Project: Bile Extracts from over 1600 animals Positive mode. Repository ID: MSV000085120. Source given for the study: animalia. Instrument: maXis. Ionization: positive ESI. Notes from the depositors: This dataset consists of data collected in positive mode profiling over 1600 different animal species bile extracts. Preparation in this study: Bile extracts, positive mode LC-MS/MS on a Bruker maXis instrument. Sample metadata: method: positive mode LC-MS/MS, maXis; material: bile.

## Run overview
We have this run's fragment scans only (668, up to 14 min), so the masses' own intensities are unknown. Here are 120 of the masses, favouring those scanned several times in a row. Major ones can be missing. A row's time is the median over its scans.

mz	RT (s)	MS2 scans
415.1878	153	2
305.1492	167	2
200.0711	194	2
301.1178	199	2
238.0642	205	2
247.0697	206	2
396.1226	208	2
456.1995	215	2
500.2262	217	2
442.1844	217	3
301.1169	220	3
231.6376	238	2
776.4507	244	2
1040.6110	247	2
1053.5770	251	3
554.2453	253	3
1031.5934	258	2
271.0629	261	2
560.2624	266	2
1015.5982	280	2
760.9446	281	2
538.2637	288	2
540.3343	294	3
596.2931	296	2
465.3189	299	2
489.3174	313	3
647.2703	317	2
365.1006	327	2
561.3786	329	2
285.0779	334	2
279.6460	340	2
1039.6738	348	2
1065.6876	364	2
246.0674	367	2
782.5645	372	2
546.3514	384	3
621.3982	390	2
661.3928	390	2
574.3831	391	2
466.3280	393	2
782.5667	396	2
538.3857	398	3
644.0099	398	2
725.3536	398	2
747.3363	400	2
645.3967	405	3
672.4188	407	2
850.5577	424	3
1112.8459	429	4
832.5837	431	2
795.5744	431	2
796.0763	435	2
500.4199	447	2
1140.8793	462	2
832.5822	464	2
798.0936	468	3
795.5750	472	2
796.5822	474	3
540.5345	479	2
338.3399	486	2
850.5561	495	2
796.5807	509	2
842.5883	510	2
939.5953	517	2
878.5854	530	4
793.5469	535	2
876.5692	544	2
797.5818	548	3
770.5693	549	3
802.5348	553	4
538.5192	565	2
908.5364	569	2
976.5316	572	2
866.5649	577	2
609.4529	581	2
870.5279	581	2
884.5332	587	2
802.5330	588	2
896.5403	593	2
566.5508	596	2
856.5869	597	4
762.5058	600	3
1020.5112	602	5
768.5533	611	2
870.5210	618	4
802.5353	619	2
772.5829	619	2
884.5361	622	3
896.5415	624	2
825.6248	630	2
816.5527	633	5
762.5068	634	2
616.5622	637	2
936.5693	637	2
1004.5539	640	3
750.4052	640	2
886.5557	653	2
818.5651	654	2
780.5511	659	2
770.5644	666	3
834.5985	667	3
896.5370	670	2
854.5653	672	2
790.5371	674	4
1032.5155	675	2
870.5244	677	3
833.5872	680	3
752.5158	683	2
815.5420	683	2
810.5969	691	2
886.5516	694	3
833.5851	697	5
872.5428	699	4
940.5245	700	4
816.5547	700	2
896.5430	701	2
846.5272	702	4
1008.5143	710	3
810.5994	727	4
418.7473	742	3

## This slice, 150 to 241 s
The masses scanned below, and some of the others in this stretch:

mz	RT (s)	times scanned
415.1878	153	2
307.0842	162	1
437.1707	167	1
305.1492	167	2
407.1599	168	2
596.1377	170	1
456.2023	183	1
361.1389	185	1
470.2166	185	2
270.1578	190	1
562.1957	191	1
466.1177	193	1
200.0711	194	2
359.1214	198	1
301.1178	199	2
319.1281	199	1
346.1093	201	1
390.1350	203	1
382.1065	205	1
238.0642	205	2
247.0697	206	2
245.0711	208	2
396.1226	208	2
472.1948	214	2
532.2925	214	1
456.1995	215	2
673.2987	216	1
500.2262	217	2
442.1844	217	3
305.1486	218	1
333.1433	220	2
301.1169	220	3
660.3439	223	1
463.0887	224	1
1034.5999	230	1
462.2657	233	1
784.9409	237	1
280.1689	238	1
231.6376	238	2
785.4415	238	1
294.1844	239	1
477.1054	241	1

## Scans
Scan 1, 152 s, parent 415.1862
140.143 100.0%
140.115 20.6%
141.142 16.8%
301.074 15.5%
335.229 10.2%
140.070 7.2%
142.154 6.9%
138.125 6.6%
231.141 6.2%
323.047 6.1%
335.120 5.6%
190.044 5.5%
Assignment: Neutral losses: SO3 to 335.229. By mass alone: 140.143 C9H18N+. No confident formula. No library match.

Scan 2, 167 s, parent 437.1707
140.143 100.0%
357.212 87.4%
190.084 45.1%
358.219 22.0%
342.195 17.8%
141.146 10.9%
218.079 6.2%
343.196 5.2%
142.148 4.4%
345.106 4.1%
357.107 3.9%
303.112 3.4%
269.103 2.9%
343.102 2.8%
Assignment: Neutral losses: SO3 to 357.212. By mass alone: 140.143 C9H18N+. No confident formula. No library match.

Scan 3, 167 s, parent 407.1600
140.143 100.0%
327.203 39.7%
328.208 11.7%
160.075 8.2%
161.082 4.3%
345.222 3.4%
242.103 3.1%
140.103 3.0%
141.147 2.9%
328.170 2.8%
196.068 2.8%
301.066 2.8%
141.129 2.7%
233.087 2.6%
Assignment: Neutral losses: SO3 to 327.203. By mass alone: 140.143 C9H18N+. No confident formula. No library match.

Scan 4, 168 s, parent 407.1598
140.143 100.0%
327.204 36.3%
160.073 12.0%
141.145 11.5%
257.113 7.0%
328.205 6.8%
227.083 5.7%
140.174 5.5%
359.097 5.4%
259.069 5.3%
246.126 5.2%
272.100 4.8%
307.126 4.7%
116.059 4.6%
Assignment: Neutral losses: SO3 to 327.204. By mass alone: 140.143 C9H18N+. No confident formula. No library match.

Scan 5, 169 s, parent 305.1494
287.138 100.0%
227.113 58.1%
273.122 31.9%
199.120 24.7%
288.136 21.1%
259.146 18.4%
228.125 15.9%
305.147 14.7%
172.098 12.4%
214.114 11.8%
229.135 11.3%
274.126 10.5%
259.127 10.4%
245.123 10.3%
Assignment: Tentative composition C16H21N2O4+.
Assigned peaks: 305.147: precursor | 287.138: C16H19N2O3+ (loss of H2O) | 273.122: C15H17N2O3+ (loss of CH4O) | 228.125: C14H16N2O+• | 227.113: C11H17NO4+• | 172.098: C11H12N2+•

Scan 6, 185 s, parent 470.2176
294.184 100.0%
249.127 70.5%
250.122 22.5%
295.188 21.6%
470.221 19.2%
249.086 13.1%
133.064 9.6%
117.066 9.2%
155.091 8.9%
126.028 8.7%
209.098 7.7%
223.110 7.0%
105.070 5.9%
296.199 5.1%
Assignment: Neutral losses: C6H8O6 to 294.184. By mass alone: 105.070 C8H9+. No confident formula. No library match.

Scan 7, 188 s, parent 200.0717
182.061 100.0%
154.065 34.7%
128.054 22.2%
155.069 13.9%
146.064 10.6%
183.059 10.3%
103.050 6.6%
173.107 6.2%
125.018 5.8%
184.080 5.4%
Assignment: Tentative composition C12H10NO2+. This spectrum alone may not be enough to confirm it.

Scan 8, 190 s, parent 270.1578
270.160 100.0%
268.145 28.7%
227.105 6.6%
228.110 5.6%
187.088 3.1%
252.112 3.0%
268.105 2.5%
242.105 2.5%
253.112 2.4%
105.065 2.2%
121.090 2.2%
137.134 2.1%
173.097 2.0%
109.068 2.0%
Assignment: Neutral losses: C3H6 to 228.110. Candidate ion formulas, none certain: C16H20N3O+ 0.12. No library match.

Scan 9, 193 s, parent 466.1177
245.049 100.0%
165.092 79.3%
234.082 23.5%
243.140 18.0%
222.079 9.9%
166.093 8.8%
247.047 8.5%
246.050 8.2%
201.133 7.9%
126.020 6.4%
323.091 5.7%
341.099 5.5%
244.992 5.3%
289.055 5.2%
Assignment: Composition C18H28NO9S2+; not identified further.
Assigned peaks: 245.049: C7H17O5S2+ | 243.140: C13H23O2S+ | 222.079: C8H16NO4S+ | 126.020: C2H8NO3S+

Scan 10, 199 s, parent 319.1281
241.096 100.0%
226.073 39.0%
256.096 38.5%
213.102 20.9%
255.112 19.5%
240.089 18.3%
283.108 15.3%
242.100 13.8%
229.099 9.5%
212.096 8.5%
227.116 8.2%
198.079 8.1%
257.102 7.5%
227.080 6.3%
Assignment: Likely formula C16H18N2O5 ([M+H]+, ion C16H19N2O5+).
Structure candidates for C16H18N2O5 [M+H]+, most likely first: C=CC1=C(C)C(O)(C=C2NC(=O)C(CCC(=O)O)=C2C)NC1=O: 0.10 | C=CC1=C(C)C(=O)NC1(O)C=C1NC(=O)C(CCC(=O)O)=C1C: 0.08 | C=CC1=C(C)C(=O)NC1=CC1(O)NC(=O)C(CCC(=O)O)=C1C: 0.05 | none of these: 0.77
Assigned peaks: 283.108: C16H15N2O3+ (loss of 2 H2O) | 256.096: C15H14NO3+ (loss of CH5NO2) | 255.112: C15H15N2O2+ (loss of CH2O2 + H2O) | 241.096: C14H13N2O2+ (loss of C2H6O3) | 240.089: C14H12N2O2+• | 227.116: C14H15N2O+ (loss of C2H4O4) | 227.080: C13H11N2O2+ (loss of C3H8O3) | 226.073: C13H10N2O2+• | 213.102: C13H13N2O+ (loss of C3H6O4)

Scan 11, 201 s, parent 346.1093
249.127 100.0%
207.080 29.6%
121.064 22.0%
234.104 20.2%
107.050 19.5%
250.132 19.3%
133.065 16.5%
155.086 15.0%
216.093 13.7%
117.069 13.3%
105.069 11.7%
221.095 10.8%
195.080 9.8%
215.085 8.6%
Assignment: Tentative composition C18H20NO4S+.
Assigned peaks: 249.127: C18H17O+ (loss of H3NO3S) | 234.104: C17H14O+• | 221.095: C16H13O+ (loss of C2H7NO3S) | 216.093: C17H12+• | 215.085: C17H11+ | 207.080: C15H11O+ (loss of C3H9NO3S) | 195.080: C14H11O+ (loss of C4H9NO3S) | 155.086: C12H11+ (loss of C6H9NO4S) | 133.065: C9H9O+ | 121.064: C8H9O+ | 117.069: C9H9+ | 107.050: C7H7O+ | 105.069: C8H9+

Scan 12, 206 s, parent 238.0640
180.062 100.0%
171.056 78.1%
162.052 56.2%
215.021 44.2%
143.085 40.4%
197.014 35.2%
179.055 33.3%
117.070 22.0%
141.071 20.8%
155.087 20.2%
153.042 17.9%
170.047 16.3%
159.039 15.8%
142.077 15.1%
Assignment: By mass alone: 143.085 C11H11+, 117.070 C9H9+. No confident formula. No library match.

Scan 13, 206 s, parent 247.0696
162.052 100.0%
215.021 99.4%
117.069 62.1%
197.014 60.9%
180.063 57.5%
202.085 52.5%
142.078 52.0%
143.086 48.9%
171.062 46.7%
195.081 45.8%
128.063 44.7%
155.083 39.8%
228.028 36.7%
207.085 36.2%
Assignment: By mass alone: 117.069 C9H9+. No confident formula. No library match.

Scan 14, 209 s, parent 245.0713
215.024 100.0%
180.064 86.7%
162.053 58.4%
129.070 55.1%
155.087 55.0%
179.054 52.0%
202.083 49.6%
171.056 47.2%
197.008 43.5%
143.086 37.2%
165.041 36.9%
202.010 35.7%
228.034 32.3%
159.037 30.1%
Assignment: By mass alone: 143.086 C11H11+, 129.070 C10H9+. No confident formula. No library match.

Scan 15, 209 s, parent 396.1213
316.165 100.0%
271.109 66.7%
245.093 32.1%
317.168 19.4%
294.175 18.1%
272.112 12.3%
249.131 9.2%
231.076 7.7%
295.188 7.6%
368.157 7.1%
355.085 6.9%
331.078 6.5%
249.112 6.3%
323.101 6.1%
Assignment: Neutral losses: SO3 to 316.165. Candidate ion formulas, none certain: C17H22N3O6S+ 0.25. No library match.

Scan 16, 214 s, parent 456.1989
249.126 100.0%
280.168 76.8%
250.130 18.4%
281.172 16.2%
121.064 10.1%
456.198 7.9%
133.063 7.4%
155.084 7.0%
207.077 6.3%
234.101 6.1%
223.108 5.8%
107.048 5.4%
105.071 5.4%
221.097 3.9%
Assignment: Likely formula C25H29NO7 ([M+H]+, ion C25H30NO7+).
Assigned peaks: 456.198: precursor | 280.168: C19H22NO+ (loss of C6H8O6) | 249.126: C18H17O+ | 155.084: C12H11+ | 121.064: C8H9O+ | 107.048: C7H7O+

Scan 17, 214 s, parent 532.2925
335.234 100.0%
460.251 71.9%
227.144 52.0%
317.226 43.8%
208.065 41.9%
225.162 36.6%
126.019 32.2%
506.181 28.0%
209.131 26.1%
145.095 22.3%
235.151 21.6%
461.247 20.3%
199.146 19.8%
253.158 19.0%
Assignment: Likely formula C26H45NO8S ([M+H]+, ion C26H46NO8S+).
Structure candidates for C26H45NO8S [M+H]+, most likely first: CC(CCC(=O)NCCS(=O)(=O)O)C1CCC2(O)C3C(O)CC4CC(O)CC(O)C4(C)C3CCC12C: 0.04 | CC(CCC(=O)NCCS(=O)(=O)O)C1CCC2C3C(O)C(O)C4CC(O)CCC4(C)C3CC(O)C12C (in silico): 0.03 | CC(CCC(=O)NCCS(=O)(=O)O)C1CCC2C3C(O)CC4CC(O)CC(O)C4(C)C3CC(O)C12C (in silico): 0.03 | none of these: 0.90
Assigned peaks: 460.251: C26H38NO4S+ | 335.234: C24H31O+ | 317.226: C24H29+ | 253.158: C18H21O+ | 235.151: C15H23S+ | 227.144: C13H23OS+ | 225.162: C17H21+ | 209.131: C16H17+ | 208.065: C7H14NO4S+ | 199.146: C15H19+ | 126.019: C5H4NO3+

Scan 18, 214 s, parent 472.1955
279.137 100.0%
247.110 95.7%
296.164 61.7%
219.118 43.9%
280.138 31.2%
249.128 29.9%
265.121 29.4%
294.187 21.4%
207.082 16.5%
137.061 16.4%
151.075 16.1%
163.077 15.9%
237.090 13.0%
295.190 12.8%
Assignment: Neutral losses: C6H8O6 to 296.164. No confident formula. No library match.

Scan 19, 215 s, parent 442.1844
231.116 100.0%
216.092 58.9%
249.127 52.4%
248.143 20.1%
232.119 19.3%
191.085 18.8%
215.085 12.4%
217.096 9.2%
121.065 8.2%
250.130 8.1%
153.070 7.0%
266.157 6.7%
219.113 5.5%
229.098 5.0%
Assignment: Likely formula C24H27NO7 ([M+H]+, ion C24H28NO7+).
Structure candidates for C24H27NO7 [M+H]+, most likely first: NCCC=C1c2ccccc2CC(OC2OC(C(=O)O)C(O)C(O)C2O)c2ccccc21: 0.45 | none of these: 0.55
Assigned peaks: 249.127: C18H17O+ (loss of C6H11NO6) | 248.143: C18H18N+ (loss of C6H10O7) | 231.116: C18H15+ | 216.092: C17H12+• | 215.085: C17H11+ | 191.085: C15H11+ | 153.070: C12H9+ | 121.065: C8H9O+

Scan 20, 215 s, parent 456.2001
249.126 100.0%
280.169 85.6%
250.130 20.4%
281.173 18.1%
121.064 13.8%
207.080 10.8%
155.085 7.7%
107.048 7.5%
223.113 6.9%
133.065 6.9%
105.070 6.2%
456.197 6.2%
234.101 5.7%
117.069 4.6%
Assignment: Likely formula C25H29NO7 ([M+H]+, ion C25H30NO7+).
Assigned peaks: 456.197: precursor | 280.169: C19H22NO+ (loss of C6H8O6) | 249.126: C18H17O+ | 207.080: C15H11O+ | 155.085: C12H11+ | 133.065: C9H9O+ | 121.064: C8H9O+ | 117.069: C9H9+ | 107.048: C7H7O+ | 105.070: C8H9+

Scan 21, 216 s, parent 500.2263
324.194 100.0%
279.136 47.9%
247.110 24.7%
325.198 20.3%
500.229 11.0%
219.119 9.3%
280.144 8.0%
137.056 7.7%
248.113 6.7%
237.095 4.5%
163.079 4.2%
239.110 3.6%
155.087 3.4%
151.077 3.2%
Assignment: Tentative composition C22H39NNaO8S+. This ion alone may not settle the call.
Assigned peaks: 500.229: precursor | 279.136: C14H24NaO2S+ | 219.119: C14H19S+ | 163.079: C7H15O2S+ | 137.056: C6H10NaO2+

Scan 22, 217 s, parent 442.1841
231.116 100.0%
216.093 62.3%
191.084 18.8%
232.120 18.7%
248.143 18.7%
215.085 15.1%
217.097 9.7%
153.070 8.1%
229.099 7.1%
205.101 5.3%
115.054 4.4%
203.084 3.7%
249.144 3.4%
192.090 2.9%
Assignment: Likely formula C24H27NO7 ([M+H]+, ion C24H28NO7+). Likely class: Organooxygen compounds.
Structure candidates for C24H27NO7 [M+H]+, most likely first: NCCC=C1c2ccccc2CC(OC2OC(C(=O)O)C(O)C(O)C2O)c2ccccc21: 0.45 | none of these: 0.55
Assigned peaks: 248.143: C18H18N+ (loss of C6H10O7) | 231.116: C18H15+ | 229.099: C18H13+ | 216.093: C17H12+• | 215.085: C17H11+ | 205.101: C16H13+ | 191.084: C15H11+ | 153.070: C12H9+ | 115.054: C9H7+

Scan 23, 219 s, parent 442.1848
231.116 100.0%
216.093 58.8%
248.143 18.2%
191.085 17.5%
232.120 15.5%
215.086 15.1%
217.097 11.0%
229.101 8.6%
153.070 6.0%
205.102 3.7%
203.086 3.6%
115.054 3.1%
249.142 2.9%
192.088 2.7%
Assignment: Likely formula C24H27NO7 ([M+H]+, ion C24H28NO7+). Likely class: Organooxygen compounds.
Structure candidates for C24H27NO7 [M+H]+, most likely first: NCCC=C1c2ccccc2CC(OC2OC(C(=O)O)C(O)C(O)C2O)c2ccccc21: 0.45 | none of these: 0.55
Assigned peaks: 248.143: C18H18N+ (loss of C6H10O7) | 231.116: C18H15+ | 229.101: C18H13+ | 216.093: C17H12+• | 215.086: C17H11+ | 191.085: C15H11+ | 153.070: C12H9+

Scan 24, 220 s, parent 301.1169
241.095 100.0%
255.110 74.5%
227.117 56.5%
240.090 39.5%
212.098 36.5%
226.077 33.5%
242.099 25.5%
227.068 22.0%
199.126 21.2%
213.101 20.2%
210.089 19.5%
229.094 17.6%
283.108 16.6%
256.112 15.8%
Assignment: Likely formula C16H16N2O4 ([M+H]+, ion C16H17N2O4+).
Assigned peaks: 283.108: C16H15N2O3+ (loss of H2O) | 241.095: C14H13N2O2+ (loss of C2H4O2) | 240.090: C14H12N2O2+• | 227.117: C14H15N2O+ (loss of C2H2O3) | 227.068: C14H11O3+ (loss of C2H6N2O) | 213.101: C13H13N2O+ (loss of C3H4O3) | 210.089: C14H12NO+ (loss of C2H5NO3)

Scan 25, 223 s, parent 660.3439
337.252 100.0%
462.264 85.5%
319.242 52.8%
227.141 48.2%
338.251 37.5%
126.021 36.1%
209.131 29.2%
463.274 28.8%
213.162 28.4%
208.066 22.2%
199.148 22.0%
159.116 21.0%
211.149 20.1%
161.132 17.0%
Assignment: By mass alone: 161.132 C12H17+, 159.116 C12H15+. No confident formula. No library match.

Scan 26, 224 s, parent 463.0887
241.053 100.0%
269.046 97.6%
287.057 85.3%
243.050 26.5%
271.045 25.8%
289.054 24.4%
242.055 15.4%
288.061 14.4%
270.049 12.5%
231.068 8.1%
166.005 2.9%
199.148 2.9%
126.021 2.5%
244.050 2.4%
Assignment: Level 3: C21H19ClN2O8 | [M+H]+ | OC1C(OC2N=C(c3ccccc3)c3cc(Cl)ccc3NC2=O)OC(C(=O)O)C(O)C1O or isomer.
Assigned peaks: 287.057: C15H12ClN2O2+ (loss of C6H8O6) | 269.046: C15H10ClN2O+ (loss of C6H10O7) | 241.053: C14H10ClN2+

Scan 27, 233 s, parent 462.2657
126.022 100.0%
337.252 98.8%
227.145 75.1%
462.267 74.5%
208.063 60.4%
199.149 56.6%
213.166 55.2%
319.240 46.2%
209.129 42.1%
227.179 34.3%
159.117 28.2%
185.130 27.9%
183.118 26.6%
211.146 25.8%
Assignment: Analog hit: Taurodeoxycholic acid | CC(CCC(=O)NCCS(=O)(=O)O)C1CCC2C3CCC4CC(O)CCC4(C)C3CC(O)C12C | [M+H-2H2O]+ | delta -2.0157 | -H2. Ion formula C26H40NO4S+. The link is tentative.
Assigned peaks: 462.267: precursor | 337.252: C24H33O+ (loss of C2H7NO3S) | 319.240: C24H31+ | 227.179: C17H23+ | 227.145: C13H23OS+ | 213.166: C13H25S+ | 208.063: C7H14NO4S+ | 199.149: C15H19+ | 159.117: C12H15+ | 126.022: C2H8NO3S+

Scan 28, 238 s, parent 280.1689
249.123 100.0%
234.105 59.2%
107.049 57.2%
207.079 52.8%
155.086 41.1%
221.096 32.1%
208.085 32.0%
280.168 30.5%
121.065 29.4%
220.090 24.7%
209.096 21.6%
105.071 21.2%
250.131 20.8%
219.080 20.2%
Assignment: Composition C19H22NO+; not identified further.

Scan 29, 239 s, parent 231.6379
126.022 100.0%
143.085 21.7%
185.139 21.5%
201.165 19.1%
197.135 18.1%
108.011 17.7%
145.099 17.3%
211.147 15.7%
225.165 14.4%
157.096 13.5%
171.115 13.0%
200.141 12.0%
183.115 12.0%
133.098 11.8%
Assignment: No confident formula. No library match.

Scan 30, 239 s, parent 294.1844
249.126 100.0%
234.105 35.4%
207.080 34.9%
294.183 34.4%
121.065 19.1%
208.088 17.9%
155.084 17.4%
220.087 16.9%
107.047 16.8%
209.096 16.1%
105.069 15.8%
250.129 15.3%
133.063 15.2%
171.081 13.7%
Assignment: Composition C20H24NO+; not identified further. Likely class: Dibenzocycloheptenes.
Assigned peaks: 294.183: precursor | 249.126: C18H17O+ (loss of C2H7N) | 220.087: C16H12O+• | 209.096: C15H13O+ (loss of C5H11N) | 208.088: C15H12O+• | 207.080: C15H11O+ (loss of C5H13N) | 171.081: C12H11O+ (loss of C8H13N) | 155.084: C12H11+ (loss of C8H13NO) | 121.065: C8H9O+ (loss of C12H15N) | 105.069: C8H9+ (loss of C12H15NO)

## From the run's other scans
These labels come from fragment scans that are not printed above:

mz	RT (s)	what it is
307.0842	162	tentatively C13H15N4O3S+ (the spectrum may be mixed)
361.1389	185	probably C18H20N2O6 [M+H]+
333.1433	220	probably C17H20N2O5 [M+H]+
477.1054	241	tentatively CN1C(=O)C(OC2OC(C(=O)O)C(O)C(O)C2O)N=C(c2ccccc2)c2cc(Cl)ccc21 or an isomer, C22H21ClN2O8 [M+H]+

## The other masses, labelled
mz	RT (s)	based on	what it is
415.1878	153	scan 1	unassigned
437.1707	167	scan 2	unassigned
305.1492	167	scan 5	tentatively C16H21N2O4+
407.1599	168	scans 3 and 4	unassigned
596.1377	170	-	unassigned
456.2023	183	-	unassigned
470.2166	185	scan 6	unassigned
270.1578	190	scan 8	unassigned
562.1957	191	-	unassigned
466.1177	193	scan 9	C18H28NO9S2+
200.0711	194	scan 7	tentatively C12H10NO2+
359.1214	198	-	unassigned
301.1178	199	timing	probably [M+H-H2O]+ of the molecule that gives 319.1281 (C16H18N2O5)
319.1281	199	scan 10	probably C16H18N2O5 [M+H]+
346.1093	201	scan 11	tentatively C18H20NO4S+
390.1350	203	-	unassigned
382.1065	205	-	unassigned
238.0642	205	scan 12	unassigned
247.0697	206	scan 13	unassigned
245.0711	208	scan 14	unassigned
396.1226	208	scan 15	unassigned
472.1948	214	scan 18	unassigned
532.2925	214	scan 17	probably C26H45NO8S [M+H]+
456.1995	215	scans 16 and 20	probably C25H29NO7 [M+H]+
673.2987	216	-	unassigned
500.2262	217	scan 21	tentatively C22H39NNaO8S+
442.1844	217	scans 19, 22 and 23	probably C24H27NO7 [M+H]+
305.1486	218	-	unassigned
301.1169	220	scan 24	probably C16H16N2O4 [M+H]+
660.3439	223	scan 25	unassigned
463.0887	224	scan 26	tentatively O=C1Nc2ccc(Cl)cc2C(c2ccccc2)=NC1OC1OC(C(=O)O)C(O)C(O)C1O or an isomer, C21H19ClN2O8 [M+H]+
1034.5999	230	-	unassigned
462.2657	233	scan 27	C26H40NO4S+
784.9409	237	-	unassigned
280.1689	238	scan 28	probably C19H22NO+
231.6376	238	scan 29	unassigned
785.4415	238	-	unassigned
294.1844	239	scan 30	C20H24NO+

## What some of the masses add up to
- At 199 s, 2 masses probably come from one molecule, C16H18N2O5: 319.1281 [M+H]+ and 301.1178 [M+H-H2O]+.